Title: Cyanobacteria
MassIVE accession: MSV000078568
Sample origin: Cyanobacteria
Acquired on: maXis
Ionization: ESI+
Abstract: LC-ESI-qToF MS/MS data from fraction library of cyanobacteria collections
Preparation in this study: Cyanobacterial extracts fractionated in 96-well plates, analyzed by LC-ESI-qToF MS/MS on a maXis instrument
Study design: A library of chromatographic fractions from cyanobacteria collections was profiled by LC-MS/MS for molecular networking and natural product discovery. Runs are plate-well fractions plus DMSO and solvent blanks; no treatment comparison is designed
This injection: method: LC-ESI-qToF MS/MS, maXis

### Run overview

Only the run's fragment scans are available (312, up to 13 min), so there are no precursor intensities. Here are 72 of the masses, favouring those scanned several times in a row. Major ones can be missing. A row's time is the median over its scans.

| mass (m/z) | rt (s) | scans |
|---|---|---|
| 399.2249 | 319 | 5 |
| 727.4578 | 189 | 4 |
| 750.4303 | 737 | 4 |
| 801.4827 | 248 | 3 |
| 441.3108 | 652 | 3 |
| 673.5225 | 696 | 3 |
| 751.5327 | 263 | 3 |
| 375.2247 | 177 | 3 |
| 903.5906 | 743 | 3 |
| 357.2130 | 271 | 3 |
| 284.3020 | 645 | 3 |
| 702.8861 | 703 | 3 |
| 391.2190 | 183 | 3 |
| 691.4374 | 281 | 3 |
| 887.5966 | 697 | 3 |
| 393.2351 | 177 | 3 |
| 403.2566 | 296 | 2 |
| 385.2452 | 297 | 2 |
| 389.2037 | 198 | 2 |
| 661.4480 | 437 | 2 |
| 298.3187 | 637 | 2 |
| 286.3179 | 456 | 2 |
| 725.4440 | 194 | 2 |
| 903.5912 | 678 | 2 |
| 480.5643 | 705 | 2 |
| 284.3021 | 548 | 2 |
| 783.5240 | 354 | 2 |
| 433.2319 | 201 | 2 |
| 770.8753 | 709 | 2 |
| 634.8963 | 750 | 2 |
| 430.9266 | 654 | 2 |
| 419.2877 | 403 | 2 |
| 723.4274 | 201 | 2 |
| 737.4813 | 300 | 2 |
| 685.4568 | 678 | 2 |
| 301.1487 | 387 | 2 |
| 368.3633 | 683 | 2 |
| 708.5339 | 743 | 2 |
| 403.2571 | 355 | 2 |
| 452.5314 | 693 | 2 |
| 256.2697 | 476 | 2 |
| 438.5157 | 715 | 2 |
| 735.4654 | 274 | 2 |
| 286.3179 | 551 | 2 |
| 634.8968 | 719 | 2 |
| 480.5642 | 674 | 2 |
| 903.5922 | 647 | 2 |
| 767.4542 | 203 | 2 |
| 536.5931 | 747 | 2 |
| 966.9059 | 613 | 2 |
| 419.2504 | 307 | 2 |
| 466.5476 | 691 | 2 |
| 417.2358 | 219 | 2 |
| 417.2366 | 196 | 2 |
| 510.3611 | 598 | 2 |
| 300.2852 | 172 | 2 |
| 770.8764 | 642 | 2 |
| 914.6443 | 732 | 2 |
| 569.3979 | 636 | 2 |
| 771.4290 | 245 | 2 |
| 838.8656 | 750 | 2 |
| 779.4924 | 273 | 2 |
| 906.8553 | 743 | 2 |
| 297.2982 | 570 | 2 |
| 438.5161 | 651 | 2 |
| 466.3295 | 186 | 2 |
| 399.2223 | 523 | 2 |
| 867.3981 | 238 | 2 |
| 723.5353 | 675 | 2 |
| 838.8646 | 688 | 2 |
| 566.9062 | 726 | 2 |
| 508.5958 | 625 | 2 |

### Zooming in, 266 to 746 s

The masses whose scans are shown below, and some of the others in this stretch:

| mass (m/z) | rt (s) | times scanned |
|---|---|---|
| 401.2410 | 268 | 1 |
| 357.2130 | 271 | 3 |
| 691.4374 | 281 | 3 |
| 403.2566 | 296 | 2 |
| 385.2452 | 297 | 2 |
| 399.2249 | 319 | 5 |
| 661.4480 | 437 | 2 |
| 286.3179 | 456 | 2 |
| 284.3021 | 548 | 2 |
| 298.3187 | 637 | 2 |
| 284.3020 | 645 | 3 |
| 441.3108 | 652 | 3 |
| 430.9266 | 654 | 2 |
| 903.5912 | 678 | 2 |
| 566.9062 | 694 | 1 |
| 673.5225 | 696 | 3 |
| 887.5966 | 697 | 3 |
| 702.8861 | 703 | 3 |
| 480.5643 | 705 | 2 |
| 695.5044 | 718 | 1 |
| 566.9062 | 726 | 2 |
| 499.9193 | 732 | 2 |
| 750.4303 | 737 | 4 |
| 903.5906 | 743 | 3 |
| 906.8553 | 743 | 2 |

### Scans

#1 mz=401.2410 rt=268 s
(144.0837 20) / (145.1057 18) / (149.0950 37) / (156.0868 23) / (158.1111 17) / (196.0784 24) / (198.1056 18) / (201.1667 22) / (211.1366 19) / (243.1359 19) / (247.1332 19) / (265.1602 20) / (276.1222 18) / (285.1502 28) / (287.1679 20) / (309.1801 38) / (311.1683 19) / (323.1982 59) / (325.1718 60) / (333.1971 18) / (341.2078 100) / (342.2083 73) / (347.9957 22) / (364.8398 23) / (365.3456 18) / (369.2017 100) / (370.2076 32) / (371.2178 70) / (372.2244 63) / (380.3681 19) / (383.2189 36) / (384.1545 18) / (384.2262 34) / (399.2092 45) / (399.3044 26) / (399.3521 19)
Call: Tentative composition C18H33N4O6+. This spectrum alone may not be enough to confirm it.

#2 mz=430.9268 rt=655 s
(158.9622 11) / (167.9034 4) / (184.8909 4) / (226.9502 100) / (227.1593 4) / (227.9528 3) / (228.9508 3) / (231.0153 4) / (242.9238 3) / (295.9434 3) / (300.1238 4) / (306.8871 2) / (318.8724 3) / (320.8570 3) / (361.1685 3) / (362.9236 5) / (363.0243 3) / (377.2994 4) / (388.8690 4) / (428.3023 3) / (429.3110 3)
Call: Reads as inorganic or metal-containing ion.

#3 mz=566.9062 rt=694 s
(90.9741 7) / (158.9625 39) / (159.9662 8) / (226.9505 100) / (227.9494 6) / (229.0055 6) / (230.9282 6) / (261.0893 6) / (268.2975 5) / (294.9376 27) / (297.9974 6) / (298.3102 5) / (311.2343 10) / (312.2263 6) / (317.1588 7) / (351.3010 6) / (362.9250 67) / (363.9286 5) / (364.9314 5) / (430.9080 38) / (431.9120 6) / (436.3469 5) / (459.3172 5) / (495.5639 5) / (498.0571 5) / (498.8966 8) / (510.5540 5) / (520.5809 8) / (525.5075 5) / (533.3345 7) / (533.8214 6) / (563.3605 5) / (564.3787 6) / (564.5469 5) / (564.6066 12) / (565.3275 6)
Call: Reads as inorganic or metal-containing ion.

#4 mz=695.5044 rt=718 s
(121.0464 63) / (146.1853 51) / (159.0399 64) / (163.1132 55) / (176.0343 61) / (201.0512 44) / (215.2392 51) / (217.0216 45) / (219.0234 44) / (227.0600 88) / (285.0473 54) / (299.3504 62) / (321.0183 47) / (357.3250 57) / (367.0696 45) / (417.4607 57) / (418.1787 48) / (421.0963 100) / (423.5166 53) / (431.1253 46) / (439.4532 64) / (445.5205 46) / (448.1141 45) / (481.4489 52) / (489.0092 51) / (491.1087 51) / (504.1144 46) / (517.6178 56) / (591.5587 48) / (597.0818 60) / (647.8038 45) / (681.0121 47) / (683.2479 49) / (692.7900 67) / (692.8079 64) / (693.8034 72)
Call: Tentative composition C38H73NaO7P+. Another ion of the same compound would help confirm this.

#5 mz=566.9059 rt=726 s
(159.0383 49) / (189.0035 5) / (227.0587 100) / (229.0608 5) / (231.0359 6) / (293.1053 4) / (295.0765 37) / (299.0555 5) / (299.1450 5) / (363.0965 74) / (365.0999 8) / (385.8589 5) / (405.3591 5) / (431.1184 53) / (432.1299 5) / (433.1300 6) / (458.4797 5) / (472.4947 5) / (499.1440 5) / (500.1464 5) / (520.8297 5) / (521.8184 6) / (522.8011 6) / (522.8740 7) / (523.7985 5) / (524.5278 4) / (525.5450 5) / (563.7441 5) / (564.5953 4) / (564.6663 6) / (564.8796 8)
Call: Reads as inorganic or metal-containing ion. This scan alone may not settle the call.

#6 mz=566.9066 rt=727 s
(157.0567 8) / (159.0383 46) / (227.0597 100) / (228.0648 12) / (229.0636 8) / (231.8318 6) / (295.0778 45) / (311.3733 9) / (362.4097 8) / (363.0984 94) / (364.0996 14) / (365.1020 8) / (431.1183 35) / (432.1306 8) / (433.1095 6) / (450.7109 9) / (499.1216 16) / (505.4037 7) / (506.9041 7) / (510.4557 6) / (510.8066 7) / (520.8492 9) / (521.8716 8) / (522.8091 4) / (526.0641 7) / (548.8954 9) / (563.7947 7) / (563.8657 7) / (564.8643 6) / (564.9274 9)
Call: Reads as inorganic or metal-containing ion. This scan alone may not settle the call.

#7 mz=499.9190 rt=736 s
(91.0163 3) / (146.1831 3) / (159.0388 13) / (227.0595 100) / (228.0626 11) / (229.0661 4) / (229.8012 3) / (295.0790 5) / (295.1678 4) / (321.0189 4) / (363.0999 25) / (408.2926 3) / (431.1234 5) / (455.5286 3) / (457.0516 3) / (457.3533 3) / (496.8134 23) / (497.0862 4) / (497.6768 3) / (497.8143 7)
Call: Reads as inorganic or metal-containing ion. This scan alone may not settle the call.

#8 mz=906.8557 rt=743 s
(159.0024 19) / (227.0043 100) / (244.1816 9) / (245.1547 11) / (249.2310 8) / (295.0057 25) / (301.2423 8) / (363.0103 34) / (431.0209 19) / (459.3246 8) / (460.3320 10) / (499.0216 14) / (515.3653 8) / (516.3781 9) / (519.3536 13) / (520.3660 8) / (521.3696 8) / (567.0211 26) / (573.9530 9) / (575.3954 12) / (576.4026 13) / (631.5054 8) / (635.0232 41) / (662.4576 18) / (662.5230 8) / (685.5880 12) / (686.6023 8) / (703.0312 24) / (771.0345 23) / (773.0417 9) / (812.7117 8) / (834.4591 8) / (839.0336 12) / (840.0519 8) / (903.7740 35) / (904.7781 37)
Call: Tentative composition C57H112NO6+. This scan alone may not settle the call. Some main peaks are unassigned, so the spectrum may be mixed.

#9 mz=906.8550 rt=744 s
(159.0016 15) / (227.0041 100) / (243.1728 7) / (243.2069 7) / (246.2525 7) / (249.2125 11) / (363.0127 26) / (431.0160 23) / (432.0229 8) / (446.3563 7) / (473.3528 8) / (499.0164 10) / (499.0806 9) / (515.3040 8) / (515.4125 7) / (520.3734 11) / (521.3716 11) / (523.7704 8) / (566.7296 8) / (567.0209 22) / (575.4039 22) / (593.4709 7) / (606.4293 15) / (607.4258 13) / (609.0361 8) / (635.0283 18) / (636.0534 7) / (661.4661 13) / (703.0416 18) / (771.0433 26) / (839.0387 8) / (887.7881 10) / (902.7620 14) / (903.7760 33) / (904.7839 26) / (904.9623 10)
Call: Tentative composition C57H112NO6+. This scan alone may not settle the call. Some main peaks are unassigned, so the spectrum may be mixed.

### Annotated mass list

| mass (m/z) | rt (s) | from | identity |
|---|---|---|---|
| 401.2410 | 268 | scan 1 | tentatively C18H33N4O6+ |
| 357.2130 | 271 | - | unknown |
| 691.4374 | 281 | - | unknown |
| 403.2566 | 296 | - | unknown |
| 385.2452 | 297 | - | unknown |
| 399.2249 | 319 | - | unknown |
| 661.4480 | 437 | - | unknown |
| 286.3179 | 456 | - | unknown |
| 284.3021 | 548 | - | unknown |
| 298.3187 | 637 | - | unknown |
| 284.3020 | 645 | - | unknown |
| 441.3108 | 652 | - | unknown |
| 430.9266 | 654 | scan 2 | probably an inorganic or metal-containing ion |
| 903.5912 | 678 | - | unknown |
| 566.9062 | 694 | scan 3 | probably an inorganic or metal-containing ion |
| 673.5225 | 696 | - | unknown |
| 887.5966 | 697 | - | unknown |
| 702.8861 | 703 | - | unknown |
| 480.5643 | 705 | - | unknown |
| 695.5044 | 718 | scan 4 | tentatively C38H73NaO7P+ |
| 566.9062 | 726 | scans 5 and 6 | probably an inorganic or metal-containing ion |
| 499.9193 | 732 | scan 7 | probably an inorganic or metal-containing ion |
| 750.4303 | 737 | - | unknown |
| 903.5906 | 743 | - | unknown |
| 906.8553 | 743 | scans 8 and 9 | tentatively C57H112NO6+ (the spectrum may be mixed) |